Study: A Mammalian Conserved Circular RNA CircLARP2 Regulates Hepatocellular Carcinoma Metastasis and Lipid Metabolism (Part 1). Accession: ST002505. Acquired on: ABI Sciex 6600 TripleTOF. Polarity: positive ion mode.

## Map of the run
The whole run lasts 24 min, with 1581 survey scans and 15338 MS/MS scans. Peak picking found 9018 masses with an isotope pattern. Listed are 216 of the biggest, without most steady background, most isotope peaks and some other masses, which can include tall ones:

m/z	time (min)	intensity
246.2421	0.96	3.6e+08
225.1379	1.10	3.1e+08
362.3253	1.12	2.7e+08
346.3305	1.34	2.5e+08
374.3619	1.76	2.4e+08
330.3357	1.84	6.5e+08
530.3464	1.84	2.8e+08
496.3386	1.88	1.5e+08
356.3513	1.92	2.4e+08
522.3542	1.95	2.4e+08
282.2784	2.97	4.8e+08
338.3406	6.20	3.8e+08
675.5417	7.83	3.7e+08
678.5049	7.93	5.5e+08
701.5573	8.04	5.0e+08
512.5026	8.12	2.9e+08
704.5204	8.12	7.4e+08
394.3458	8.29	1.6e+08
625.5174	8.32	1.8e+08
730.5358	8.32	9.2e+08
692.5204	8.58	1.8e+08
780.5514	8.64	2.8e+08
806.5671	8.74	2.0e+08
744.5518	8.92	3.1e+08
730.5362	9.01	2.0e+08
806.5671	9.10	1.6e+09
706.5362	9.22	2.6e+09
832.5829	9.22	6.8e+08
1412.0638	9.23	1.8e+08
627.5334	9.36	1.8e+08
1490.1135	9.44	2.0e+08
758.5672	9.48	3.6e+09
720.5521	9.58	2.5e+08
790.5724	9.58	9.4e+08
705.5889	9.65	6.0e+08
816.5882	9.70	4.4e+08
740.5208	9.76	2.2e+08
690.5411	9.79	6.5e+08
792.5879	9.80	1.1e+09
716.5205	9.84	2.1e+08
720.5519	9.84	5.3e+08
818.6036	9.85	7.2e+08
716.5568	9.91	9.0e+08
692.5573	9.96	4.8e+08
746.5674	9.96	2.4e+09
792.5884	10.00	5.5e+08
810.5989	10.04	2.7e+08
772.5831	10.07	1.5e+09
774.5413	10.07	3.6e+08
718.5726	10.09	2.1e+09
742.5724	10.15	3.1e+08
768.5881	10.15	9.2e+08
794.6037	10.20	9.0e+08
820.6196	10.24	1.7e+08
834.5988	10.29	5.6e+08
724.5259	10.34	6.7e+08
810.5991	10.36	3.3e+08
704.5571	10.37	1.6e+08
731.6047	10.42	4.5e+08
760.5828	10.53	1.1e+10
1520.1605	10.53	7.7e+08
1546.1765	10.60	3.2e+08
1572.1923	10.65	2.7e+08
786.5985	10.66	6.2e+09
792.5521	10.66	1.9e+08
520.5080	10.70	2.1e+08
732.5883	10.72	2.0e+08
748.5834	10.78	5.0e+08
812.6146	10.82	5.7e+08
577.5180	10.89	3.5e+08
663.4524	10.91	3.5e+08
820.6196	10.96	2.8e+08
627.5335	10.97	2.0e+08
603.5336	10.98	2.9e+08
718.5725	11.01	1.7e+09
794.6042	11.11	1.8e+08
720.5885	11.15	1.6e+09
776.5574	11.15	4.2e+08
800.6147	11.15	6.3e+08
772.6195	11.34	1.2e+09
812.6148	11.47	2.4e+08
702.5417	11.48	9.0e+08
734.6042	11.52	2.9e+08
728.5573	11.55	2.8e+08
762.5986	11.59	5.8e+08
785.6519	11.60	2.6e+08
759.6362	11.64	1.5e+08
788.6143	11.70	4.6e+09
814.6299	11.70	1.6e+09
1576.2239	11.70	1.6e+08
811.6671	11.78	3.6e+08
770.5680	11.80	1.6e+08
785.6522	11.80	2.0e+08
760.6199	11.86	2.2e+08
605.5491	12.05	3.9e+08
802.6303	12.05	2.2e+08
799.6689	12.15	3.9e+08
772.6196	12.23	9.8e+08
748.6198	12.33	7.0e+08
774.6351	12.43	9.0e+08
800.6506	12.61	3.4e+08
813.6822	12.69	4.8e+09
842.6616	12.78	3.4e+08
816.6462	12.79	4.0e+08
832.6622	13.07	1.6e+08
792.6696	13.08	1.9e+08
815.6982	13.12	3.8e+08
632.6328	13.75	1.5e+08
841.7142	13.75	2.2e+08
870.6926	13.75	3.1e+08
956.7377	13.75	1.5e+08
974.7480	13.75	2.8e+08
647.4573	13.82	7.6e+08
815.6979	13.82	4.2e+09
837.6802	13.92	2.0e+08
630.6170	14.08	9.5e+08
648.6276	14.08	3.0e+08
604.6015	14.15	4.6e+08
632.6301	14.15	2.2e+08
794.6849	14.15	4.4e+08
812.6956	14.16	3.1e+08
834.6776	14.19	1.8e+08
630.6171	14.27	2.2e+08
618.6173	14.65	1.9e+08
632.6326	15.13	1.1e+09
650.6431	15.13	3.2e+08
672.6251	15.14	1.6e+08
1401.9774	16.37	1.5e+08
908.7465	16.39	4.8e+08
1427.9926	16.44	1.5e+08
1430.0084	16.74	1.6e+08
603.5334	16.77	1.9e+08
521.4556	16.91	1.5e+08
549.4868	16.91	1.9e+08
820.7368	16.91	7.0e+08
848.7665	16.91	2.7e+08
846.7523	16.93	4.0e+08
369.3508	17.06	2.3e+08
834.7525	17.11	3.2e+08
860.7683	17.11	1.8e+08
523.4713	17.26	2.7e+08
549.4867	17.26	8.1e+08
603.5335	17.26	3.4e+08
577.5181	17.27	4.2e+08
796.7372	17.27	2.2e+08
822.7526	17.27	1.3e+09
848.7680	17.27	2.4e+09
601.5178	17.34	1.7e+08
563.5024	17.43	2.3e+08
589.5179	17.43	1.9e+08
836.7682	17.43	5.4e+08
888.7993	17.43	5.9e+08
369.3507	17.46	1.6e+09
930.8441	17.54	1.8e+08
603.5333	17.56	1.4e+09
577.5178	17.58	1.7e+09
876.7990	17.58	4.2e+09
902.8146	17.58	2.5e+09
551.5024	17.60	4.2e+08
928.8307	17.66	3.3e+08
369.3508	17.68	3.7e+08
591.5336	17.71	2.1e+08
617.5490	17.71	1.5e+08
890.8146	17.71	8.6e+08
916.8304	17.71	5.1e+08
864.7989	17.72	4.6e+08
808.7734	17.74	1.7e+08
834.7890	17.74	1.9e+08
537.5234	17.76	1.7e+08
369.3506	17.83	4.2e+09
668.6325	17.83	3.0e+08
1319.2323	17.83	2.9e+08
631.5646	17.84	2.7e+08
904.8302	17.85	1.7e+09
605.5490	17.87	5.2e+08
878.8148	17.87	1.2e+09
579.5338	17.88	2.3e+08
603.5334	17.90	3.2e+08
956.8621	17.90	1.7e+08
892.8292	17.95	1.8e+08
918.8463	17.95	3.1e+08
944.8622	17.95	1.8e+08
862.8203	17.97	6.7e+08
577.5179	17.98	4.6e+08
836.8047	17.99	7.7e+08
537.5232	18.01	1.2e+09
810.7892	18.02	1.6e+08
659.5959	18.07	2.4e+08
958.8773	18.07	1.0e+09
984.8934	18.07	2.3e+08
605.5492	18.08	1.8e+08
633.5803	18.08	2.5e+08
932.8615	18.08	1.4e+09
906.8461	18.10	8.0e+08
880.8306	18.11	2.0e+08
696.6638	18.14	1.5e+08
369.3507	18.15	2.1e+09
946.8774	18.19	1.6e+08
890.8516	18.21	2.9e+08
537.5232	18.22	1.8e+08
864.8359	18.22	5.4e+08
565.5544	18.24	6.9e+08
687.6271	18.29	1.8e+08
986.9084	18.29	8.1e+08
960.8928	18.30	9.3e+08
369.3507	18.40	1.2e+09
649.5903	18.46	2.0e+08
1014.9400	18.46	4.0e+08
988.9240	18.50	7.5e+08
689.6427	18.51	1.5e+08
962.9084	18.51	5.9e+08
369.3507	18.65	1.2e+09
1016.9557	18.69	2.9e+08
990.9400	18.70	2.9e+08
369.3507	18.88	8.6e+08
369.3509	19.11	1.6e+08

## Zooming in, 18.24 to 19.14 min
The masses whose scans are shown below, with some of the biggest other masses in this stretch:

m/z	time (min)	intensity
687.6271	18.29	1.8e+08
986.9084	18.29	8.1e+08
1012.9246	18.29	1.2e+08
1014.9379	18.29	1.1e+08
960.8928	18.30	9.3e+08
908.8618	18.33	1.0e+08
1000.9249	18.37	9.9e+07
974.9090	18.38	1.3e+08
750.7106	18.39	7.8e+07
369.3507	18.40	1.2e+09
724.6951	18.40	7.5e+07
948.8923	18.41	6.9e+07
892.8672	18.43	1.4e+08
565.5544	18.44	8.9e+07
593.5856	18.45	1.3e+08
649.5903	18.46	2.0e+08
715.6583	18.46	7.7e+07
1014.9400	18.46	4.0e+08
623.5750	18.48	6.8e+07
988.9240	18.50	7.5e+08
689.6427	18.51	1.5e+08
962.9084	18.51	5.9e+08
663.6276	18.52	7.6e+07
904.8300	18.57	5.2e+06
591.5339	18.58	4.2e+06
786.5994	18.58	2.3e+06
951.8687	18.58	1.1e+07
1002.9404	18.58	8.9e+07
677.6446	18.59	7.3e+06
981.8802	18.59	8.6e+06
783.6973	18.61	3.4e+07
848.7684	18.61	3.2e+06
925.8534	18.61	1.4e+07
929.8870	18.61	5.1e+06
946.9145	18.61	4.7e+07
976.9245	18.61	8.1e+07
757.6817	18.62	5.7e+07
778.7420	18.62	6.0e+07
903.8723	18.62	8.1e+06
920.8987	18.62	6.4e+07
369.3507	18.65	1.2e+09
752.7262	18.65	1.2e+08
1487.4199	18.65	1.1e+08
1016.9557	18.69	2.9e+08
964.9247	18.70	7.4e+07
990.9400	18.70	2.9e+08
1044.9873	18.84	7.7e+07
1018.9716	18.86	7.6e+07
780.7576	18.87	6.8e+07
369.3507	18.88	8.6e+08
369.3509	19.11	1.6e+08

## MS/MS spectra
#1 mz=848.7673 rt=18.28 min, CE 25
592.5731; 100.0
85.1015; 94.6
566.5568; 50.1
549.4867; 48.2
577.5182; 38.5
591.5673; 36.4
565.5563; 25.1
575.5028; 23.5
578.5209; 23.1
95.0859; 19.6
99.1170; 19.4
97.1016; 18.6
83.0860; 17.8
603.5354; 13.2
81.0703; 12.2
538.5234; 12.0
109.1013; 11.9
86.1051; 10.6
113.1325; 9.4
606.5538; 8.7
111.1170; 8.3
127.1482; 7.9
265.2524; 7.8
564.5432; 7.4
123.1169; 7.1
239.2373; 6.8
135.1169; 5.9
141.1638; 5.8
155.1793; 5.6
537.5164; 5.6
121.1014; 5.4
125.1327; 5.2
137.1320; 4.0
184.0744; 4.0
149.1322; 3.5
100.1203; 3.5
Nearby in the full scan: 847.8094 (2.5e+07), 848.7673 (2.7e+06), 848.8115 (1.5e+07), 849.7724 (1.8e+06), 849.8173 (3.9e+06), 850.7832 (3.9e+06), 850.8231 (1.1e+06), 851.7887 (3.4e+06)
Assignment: Best ion formula, uncertain: C53H102NO6+. (p = 0.76) The spectrum may be mixed.
Peak formulas, by exact mass: 81.0703 C6H9+; 83.0860 C6H11+; 85.1015 C6H13+; 95.0859 C7H11+; 97.1016 C7H13+; 99.1170 C7H15+; 109.1013 C8H13+; 111.1170 C8H15+; 113.1325 C8H17+; 121.1014 C9H13+; 123.1169 C9H15+; 125.1327 C9H17+; 127.1482 C9H19+; 135.1169 C10H15+; 137.1320 C10H17+; 141.1638 C10H21+; 155.1793 C11H23+; 239.2373 C16H31O+; 265.2524 C18H33O+; 549.4867 C35H65O4+; 565.5563 C37H73O3+; 575.5028 C37H67O4+; 577.5182 C37H69O4+; 603.5354 C39H71O4+

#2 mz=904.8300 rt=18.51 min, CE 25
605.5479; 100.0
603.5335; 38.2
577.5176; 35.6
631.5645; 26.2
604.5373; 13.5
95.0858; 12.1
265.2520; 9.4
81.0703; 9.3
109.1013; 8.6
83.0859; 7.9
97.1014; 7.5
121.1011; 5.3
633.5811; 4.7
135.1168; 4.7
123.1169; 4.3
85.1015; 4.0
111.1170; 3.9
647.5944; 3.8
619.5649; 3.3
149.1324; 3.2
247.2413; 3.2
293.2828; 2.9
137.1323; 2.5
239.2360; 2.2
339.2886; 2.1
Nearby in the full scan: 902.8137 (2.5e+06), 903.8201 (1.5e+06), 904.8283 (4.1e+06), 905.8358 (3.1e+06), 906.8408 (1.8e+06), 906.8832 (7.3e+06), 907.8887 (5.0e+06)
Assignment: Lipid: TG 54:2 (C57H106O6, [M+NH4]+).
Peak formulas, by exact mass: 81.0703 C6H9+; 83.0859 C6H11+; 85.1015 C6H13+; 95.0858 C7H11+; 97.1014 C7H13+; 109.1013 C8H13+; 121.1011 C9H13+; 123.1169 C9H15+; 135.1168 C10H15+; 265.2520 C18H33O+; 603.5335 C39H71O4+; 631.5645 C41H75O4+; 633.5811 C41H77O4+

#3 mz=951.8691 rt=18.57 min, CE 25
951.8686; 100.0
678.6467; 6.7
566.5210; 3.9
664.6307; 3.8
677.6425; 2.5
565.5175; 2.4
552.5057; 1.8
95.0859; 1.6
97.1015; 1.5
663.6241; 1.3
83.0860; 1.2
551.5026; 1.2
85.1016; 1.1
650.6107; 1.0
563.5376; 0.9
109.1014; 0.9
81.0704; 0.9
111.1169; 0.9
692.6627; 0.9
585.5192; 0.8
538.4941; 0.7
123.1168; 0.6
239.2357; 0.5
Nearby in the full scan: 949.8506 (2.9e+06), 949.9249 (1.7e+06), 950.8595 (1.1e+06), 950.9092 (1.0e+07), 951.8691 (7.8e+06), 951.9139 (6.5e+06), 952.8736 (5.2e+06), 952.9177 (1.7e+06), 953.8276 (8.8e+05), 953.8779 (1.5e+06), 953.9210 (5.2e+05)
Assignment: Best ion formula, uncertain: C61H116NaO5+. Another ion of the same compound would help confirm this.

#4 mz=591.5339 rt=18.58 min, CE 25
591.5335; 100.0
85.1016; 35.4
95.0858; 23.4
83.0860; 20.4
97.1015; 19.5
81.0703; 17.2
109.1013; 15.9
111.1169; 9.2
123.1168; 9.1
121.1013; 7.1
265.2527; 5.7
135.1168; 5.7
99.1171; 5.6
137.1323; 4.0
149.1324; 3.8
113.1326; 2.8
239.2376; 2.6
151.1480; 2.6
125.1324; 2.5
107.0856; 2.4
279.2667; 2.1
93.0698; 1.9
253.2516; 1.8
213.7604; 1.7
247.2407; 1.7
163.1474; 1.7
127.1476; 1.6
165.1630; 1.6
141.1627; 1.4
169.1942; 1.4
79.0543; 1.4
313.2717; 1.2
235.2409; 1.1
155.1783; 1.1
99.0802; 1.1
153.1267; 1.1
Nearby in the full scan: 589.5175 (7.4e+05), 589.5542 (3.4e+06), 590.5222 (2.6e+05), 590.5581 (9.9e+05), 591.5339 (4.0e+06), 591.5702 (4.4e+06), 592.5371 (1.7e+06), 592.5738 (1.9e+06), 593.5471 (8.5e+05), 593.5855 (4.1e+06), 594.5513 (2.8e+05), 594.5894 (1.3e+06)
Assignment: Ion C38H71O4+, likely [M+H-H2O]+ of C38H72O5; structure open. (p = 0.92).
Peak formulas, by exact mass: 81.0703 C6H9+; 83.0860 C6H11+; 85.1016 C6H13+; 93.0698 C7H9+; 95.0858 C7H11+; 97.1015 C7H13+; 99.1171 C7H15+; 107.0856 C8H11+; 109.1013 C8H13+; 111.1169 C8H15+; 113.1326 C8H17+; 121.1013 C9H13+; 123.1168 C9H15+; 125.1324 C9H17+; 127.1476 C9H19+; 135.1168 C10H15+; 137.1323 C10H17+; 149.1324 C11H17+; 151.1480 C11H19+; 163.1474 C12H19+; 165.1630 C12H21+; 239.2376 C16H31O+; 265.2527 C18H33O+; 591.5335 precursor

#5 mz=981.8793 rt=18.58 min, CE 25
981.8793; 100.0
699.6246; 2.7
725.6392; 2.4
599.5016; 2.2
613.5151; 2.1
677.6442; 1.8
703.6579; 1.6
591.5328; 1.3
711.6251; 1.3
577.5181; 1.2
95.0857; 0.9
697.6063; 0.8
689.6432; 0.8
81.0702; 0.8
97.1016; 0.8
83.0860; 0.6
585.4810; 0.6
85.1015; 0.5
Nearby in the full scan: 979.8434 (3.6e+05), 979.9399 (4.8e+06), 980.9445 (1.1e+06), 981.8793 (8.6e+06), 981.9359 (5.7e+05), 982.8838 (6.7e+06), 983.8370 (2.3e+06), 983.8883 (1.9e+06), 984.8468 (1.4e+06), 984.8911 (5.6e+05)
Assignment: Ion C62H118NaO6+, likely [M+Na]+ of C62H118O6; structure open. (p = 0.86). Likely class: Glycerolipids.
Peak formulas, by exact mass: 81.0702 C6H9+; 83.0860 C6H11+; 85.1015 C6H13+; 95.0857 C7H11+; 97.1016 C7H13+; 591.5328 C36H72NaO4+; 599.5016 C37H68NaO4+; 613.5151 C38H70NaO4+; 699.6246 C44H84NaO4+; 703.6579 C44H88NaO4+; 711.6251 C45H84NaO4+; 981.8793 precursor

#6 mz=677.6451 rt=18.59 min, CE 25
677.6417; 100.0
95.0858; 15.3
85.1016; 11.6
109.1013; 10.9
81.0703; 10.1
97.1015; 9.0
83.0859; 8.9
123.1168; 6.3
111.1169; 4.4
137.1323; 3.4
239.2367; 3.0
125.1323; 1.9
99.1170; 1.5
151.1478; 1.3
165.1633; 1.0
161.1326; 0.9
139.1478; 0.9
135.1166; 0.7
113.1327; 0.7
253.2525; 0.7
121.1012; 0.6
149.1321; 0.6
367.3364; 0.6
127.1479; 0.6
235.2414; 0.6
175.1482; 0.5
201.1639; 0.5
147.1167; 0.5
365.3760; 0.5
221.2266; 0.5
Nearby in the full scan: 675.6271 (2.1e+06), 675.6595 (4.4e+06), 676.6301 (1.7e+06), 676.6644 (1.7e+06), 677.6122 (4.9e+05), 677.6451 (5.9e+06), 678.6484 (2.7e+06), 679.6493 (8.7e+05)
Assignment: Appears at about the same time as scan 5, which has this ion among its fragments, so it may be a piece formed before the scan. From this scan alone: Formula candidates: C44H85O4+ 0.51. Top candidate: [M+H]+ of C44H84O4. If C44H85O4+: assigned ions: 253.2525 C17H33O+, 239.2367 C16H31O+, 165.1633 C12H21+, 161.1326 C12H17+, 151.1478 C11H19+, 149.1321 C11H17+, 139.1478 C10H19+, 137.1323 C10H17+, 135.1166 C10H15+, 125.1323 C9H17+, 123.1168 C9H15+, 121.1012 C9H13+, 113.1327 C8H17+, 111.1169 C8H15+, 109.1013 C8H13+, 99.1170 C7H15+, 97.1015 C7H13+, 95.0858 C7H11+, 85.1016 C6H13+, 83.0859 C6H11+, 81.0703 C6H9+. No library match.

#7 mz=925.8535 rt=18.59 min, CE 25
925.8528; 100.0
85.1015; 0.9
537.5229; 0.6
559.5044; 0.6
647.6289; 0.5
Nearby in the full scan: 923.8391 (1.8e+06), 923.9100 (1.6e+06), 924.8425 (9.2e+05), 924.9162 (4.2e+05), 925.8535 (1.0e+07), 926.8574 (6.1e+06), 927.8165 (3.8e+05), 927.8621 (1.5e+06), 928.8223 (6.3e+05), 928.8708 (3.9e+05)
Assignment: Best ion formula, uncertain: C59H114NaO5+.
Peak formulas, by exact mass: 85.1015 C6H13+; 537.5229 C35H69O3+; 925.8528 precursor

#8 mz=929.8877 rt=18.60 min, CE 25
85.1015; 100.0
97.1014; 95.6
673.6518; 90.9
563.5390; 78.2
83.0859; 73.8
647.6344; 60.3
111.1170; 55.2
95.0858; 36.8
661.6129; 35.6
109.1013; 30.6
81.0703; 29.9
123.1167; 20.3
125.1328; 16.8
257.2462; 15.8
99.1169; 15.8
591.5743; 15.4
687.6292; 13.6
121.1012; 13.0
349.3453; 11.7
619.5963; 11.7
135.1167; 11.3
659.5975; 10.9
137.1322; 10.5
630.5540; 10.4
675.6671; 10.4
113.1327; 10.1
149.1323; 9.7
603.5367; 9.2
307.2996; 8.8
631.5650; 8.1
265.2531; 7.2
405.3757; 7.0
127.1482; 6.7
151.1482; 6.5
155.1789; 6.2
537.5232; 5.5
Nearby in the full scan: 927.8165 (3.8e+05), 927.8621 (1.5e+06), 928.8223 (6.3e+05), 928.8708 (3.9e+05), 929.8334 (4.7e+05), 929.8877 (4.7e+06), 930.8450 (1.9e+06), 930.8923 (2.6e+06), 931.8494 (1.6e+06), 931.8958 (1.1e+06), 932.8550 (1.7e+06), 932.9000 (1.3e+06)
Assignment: Ion C61H117O5+, likely [M+H]+ of C61H116O5; structure open. (p = 0.84).
Peak formulas, by exact mass: 81.0703 C6H9+; 83.0859 C6H11+; 85.1015 C6H13+; 95.0858 C7H11+; 97.1014 C7H13+; 99.1169 C7H15+; 109.1013 C8H13+; 111.1170 C8H15+; 113.1327 C8H17+; 121.1012 C9H13+; 123.1167 C9H15+; 125.1328 C9H17+; 127.1482 C9H19+; 135.1167 C10H15+; 137.1322 C10H17+; 149.1323 C11H17+; 151.1482 C11H19+; 155.1789 C11H23+; 265.2531 C18H33O+; 307.2996 C21H39O+; 537.5232 C35H69O3+; 563.5390 C37H71O3+; 603.5367 C39H71O4+; 631.5650 C41H75O4+; 647.6344 C43H83O3+; 659.5975 C43H79O4+; 661.6129 C43H81O4+; 673.6518 C45H85O3+; 675.6671 C45H87O3+; 687.6292 C45H83O4+

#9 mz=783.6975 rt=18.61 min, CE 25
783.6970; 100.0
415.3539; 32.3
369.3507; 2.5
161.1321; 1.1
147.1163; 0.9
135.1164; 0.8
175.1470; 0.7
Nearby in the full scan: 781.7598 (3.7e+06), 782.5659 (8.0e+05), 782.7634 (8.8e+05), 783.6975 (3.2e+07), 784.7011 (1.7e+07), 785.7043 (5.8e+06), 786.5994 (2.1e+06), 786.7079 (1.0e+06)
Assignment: A weak lead: CE 26:2, C53H92O2, [M+Na]+. Another ion of the same compound would help confirm this. (p = 0.87).
Peak formulas, by exact mass: 415.3539 C26H48NaO2+; 783.6970 precursor

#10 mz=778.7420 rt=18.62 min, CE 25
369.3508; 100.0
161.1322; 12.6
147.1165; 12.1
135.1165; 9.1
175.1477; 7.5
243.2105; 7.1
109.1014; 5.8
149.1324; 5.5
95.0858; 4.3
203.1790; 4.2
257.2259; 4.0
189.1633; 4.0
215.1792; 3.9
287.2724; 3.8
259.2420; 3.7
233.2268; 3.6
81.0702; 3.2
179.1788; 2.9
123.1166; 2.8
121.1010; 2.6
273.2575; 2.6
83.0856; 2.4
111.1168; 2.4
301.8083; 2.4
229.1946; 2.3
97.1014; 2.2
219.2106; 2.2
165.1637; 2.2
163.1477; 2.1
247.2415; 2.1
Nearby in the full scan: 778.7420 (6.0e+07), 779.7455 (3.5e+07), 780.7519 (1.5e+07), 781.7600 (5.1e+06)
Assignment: Elutes with scan 9, and together they fit one molecule, C53H92O2, as [M+Na]+ there and [M+NH4]+ here. A weak lead: CE 26:2, C53H92O2, [M+NH4]+. (p = 0.52).
Peak formulas, by exact mass: 95.0858 C7H11+; 109.1014 C8H13+; 135.1165 C10H15+; 147.1165 C11H15+; 149.1324 C11H17+; 161.1322 C12H17+; 175.1477 C13H19+; 203.1790 C15H23+; 243.2105 C18H27+; 257.2259 C19H29+; 369.3508 C27H45+

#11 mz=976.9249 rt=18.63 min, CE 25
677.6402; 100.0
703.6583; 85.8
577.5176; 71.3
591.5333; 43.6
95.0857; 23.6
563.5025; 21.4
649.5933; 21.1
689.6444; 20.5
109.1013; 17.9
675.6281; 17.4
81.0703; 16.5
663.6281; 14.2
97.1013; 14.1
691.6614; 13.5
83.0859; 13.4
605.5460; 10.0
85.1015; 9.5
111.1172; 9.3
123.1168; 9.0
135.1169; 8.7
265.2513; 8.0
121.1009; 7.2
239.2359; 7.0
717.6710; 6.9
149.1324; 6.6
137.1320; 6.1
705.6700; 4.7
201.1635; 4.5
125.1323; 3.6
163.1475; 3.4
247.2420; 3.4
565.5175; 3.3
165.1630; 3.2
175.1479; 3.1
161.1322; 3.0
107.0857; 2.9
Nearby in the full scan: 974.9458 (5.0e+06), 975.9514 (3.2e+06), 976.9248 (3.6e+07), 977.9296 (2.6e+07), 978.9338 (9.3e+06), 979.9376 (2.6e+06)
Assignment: Appears at about the same time as scan 5, and the two masses fit one molecule, C62H118O6, as [M+Na]+ there and [M+NH4]+ here. [M+NH4]+ of TG 59:1, C62H118O6 (rule-based lipid annotation).
Peak formulas, by exact mass: 81.0703 C6H9+; 83.0859 C6H11+; 85.1015 C6H13+; 95.0857 C7H11+; 97.1013 C7H13+; 109.1013 C8H13+; 111.1172 C8H15+; 121.1009 C9H13+; 123.1168 C9H15+; 135.1169 C10H15+; 137.1320 C10H17+; 149.1324 C11H17+; 201.1635 C15H21+; 563.5025 C36H67O4+; 577.5176 C37H69O4+; 591.5333 C38H71O4+; 663.6281 C43H83O4+; 675.6281 C44H83O4+; 689.6444 C45H85O4+; 691.6614 C45H87O4+; 703.6583 C46H87O4+

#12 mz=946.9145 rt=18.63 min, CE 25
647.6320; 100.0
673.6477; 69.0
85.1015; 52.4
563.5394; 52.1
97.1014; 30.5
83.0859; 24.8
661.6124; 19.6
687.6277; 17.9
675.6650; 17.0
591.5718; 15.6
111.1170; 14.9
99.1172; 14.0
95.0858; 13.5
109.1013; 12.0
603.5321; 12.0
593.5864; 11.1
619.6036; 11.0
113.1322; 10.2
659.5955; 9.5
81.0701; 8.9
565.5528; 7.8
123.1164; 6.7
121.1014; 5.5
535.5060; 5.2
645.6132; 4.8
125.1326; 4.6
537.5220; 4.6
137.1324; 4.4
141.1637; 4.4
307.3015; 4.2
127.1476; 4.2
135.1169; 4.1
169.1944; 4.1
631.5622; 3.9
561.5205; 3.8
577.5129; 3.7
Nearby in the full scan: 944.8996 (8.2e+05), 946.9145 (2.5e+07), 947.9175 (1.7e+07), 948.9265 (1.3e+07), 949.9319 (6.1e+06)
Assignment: Elutes with scan 8, and together they fit one molecule, C61H116O5, as [M+H]+ there and [M+NH4]+ here. The ion is then C61H120NO5+.
Peak formulas, by exact mass: 81.0701 C6H9+; 83.0859 C6H11+; 85.1015 C6H13+; 95.0858 C7H11+; 97.1014 C7H13+; 99.1172 C7H15+; 109.1013 C8H13+; 111.1170 C8H15+; 113.1322 C8H17+; 121.1014 C9H13+; 123.1164 C9H15+; 125.1326 C9H17+; 127.1476 C9H19+; 135.1169 C10H15+; 137.1324 C10H17+; 141.1637 C10H21+; 169.1944 C12H25+; 563.5394 C37H71O3+; 591.5718 C39H75O3+; 593.5864 C39H77O3+; 619.6036 C41H79O3+; 661.6124 C43H81O4+; 673.6477 C45H85O3+; 675.6650 C45H87O3+

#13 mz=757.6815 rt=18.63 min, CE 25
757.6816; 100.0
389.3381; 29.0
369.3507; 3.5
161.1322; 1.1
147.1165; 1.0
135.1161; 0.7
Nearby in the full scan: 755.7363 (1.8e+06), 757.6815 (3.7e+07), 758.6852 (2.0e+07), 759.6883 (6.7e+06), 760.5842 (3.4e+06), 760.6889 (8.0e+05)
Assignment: A weak lead: CE 24:1, C51H90O2, [M+Na]+. (p = 0.69).
Peak formulas, by exact mass: 389.3381 C24H46NaO2+; 757.6816 precursor

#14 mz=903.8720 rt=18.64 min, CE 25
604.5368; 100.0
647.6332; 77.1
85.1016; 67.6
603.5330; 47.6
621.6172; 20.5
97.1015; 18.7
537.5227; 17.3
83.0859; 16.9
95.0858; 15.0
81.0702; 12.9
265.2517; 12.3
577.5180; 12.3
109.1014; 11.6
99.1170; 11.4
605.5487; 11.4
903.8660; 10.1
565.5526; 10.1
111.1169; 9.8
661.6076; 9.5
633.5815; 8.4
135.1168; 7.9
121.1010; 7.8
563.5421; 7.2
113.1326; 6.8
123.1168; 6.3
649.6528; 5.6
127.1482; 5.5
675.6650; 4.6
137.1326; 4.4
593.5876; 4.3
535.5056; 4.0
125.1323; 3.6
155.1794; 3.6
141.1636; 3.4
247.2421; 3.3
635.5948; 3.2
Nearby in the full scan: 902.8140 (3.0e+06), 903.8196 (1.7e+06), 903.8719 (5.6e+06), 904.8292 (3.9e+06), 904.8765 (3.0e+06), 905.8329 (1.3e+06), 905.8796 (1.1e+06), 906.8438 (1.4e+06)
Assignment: Appears at about the same time as scan 7, and the two masses fit one molecule, C59H114O5, as [M+Na]+ there and [M+H]+ here. That would make the ion C59H115O5+.
Peak formulas, by exact mass: 81.0702 C6H9+; 83.0859 C6H11+; 85.1016 C6H13+; 95.0858 C7H11+; 97.1015 C7H13+; 99.1170 C7H15+; 109.1014 C8H13+; 111.1169 C8H15+; 113.1326 C8H17+; 121.1010 C9H13+; 123.1168 C9H15+; 127.1482 C9H19+; 135.1168 C10H15+; 137.1326 C10H17+; 563.5421 C37H71O3+; 577.5180 C37H69O4+; 593.5876 C39H77O3+; 621.6172 C41H81O3+; 633.5815 C41H77O4+; 647.6332 C43H83O3+; 675.6650 C45H87O3+; 903.8660 precursor

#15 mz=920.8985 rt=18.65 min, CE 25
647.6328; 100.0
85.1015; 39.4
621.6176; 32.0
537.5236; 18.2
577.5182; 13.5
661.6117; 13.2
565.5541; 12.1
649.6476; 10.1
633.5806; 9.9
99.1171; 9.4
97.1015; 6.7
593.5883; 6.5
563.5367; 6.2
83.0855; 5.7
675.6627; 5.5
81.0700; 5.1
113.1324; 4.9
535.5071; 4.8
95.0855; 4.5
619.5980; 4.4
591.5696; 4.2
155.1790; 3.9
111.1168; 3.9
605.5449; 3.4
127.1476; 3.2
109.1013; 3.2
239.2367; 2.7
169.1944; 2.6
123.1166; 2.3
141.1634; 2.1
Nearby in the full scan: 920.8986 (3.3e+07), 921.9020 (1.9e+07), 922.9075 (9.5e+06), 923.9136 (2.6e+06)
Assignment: Elutes with scan 7, and together they fit one molecule, C59H114O5, as [M+Na]+ there and [M+NH4]+ here. So this ion is probably C59H118NO5+.
Peak formulas, by exact mass: 81.0700 C6H9+; 83.0855 C6H11+; 85.1015 C6H13+; 95.0855 C7H11+; 97.1015 C7H13+; 99.1171 C7H15+; 113.1324 C8H17+; 537.5236 C35H69O3+; 565.5541 C37H73O3+; 591.5696 C39H75O3+; 593.5883 C39H77O3+; 621.6176 C41H81O3+; 647.6328 C43H83O3+

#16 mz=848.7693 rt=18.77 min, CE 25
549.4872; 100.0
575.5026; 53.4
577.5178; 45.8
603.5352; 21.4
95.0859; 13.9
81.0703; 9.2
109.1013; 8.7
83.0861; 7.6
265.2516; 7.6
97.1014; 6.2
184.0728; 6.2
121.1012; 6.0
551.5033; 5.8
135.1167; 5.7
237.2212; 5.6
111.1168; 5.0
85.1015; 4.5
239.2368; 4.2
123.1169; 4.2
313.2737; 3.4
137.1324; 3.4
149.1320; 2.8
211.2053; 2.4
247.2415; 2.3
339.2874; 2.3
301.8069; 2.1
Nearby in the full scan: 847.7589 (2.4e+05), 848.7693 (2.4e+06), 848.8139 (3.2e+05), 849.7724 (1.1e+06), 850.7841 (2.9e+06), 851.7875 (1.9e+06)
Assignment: Level 3: TG 50:2 | C53H98O6 | [M+NH4]+.
Peak formulas, by exact mass: 81.0703 C6H9+; 83.0861 C6H11+; 85.1015 C6H13+; 95.0859 C7H11+; 97.1014 C7H13+; 109.1013 C8H13+; 111.1168 C8H15+; 121.1012 C9H13+; 123.1169 C9H15+; 135.1167 C10H15+; 237.2212 C16H29O+; 239.2368 C16H31O+; 549.4872 C35H65O4+; 551.5033 C35H67O4+; 575.5026 C37H67O4+; 577.5178 C37H69O4+; 603.5352 C39H71O4+

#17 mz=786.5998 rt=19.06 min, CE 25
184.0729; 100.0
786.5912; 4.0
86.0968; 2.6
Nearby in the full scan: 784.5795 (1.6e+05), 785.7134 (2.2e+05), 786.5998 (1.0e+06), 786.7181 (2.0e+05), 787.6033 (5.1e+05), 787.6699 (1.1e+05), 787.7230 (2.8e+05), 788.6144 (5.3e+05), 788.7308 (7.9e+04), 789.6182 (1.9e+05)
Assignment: phosphatidylcholine; PC 36:2; C44H84NO8P; [M+H]+.
Peak formulas, by exact mass: 184.0729 C5H15NO4P+

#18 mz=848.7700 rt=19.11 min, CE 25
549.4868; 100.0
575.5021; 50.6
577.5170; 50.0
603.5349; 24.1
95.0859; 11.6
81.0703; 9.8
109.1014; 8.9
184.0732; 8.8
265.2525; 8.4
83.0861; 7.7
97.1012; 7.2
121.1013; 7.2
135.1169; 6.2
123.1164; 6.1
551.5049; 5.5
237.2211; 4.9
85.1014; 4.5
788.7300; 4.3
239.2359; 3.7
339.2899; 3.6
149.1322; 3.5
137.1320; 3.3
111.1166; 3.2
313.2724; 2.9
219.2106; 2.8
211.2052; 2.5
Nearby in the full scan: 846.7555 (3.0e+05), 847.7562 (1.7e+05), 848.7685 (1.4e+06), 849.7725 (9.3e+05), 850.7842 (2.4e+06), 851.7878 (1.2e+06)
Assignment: [M+NH4]+ of TG 50:2, C53H98O6 (rule-based lipid annotation). Only the total of carbons and double bonds is known.
Peak formulas, by exact mass: 81.0703 C6H9+; 83.0861 C6H11+; 85.1014 C6H13+; 95.0859 C7H11+; 97.1012 C7H13+; 109.1014 C8H13+; 121.1013 C9H13+; 123.1164 C9H15+; 135.1169 C10H15+; 237.2211 C16H29O+; 265.2525 C18H33O+; 549.4868 C35H65O4+; 551.5049 C35H67O4+; 575.5021 C37H67O4+; 603.5349 C39H71O4+

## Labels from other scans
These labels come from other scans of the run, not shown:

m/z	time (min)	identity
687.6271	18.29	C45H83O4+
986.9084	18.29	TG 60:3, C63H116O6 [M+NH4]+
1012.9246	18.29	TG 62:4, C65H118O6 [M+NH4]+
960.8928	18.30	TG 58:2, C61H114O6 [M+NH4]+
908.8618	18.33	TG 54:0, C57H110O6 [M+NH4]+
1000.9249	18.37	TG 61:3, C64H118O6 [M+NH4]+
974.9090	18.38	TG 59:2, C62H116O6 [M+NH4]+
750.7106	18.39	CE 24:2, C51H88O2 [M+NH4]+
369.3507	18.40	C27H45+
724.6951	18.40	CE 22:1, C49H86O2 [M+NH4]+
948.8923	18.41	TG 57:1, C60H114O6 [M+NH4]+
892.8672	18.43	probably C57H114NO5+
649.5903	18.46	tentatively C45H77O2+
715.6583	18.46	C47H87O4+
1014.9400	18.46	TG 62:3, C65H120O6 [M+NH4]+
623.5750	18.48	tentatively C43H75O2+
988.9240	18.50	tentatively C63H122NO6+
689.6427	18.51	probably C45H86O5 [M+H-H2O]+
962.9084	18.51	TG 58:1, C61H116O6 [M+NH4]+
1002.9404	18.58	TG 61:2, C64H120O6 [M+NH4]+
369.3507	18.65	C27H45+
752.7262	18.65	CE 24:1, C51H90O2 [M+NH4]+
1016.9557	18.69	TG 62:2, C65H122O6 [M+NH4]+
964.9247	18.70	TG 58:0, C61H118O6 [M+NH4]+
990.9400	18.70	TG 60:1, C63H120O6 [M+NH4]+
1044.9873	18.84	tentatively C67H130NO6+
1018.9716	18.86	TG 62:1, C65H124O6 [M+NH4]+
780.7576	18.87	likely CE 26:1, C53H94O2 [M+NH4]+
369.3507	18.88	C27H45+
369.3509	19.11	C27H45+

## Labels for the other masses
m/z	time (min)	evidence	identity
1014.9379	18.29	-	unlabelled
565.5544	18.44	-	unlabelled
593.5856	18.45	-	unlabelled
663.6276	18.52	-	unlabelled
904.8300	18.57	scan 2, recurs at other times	TG 54:2, C57H106O6 [M+NH4]+ (perhaps background, or a peak's tail)
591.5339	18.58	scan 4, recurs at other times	probably C38H72O5 [M+H-H2O]+ (perhaps background, or a peak's tail)
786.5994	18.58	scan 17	PC 36:2, C44H84NO8P [M+H]+
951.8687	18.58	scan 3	tentatively C61H116NaO5+
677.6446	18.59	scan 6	unlabelled
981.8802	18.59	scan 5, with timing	probably [M+Na]+ of the molecule that gives 976.9245 (TG 59:1)
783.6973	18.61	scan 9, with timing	probably [M+Na]+ of the molecule that gives 778.7420 (tentatively CE 26:2)
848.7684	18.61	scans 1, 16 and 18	TG 50:2, C53H98O6 [M+NH4]+
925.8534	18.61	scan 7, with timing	probably [M+Na]+ of the molecule that gives 920.8987 (C59H114O5)
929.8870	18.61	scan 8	probably C61H116O5 [M+H]+
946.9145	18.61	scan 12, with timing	probably [M+NH4]+ of the molecule that gives 929.8870 (C61H116O5)
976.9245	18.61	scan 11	TG 59:1, C62H118O6 [M+NH4]+
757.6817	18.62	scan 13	tentatively CE 24:1, C51H90O2 [M+Na]+
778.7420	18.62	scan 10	tentatively CE 26:2, C53H92O2 [M+NH4]+
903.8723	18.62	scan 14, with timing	probably [M+H]+ of the molecule that gives 920.8987 (C59H114O5)
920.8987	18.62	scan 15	probably C59H114O5 [M+NH4]+
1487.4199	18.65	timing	probably [2M+NH4]+ of the molecule that gives 752.7262 (CE 24:1)

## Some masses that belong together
- At 18.61 min, 2 masses probably come from one molecule, TG 59:1 (C62H118O6): 976.9245 [M+NH4]+ and 981.8802 [M+Na]+.
- At 18.61 min, 2 masses probably come from one molecule, C61H116O5: 929.8870 [M+H]+ and 946.9145 [M+NH4]+.
- At 18.62 min, 2 masses probably come from one molecule, tentatively CE 26:2 (C53H92O2): 778.7420 [M+NH4]+ and 783.6973 [M+Na]+.
- At 18.62 min, 3 masses probably come from one molecule, C59H114O5: 920.8987 [M+NH4]+, 903.8723 [M+H]+ and 925.8534 [M+Na]+.
- At 18.65 min, 2 masses probably come from one molecule, CE 24:1 (C51H90O2): 752.7262 [M+NH4]+ and 1487.4199 [2M+NH4]+.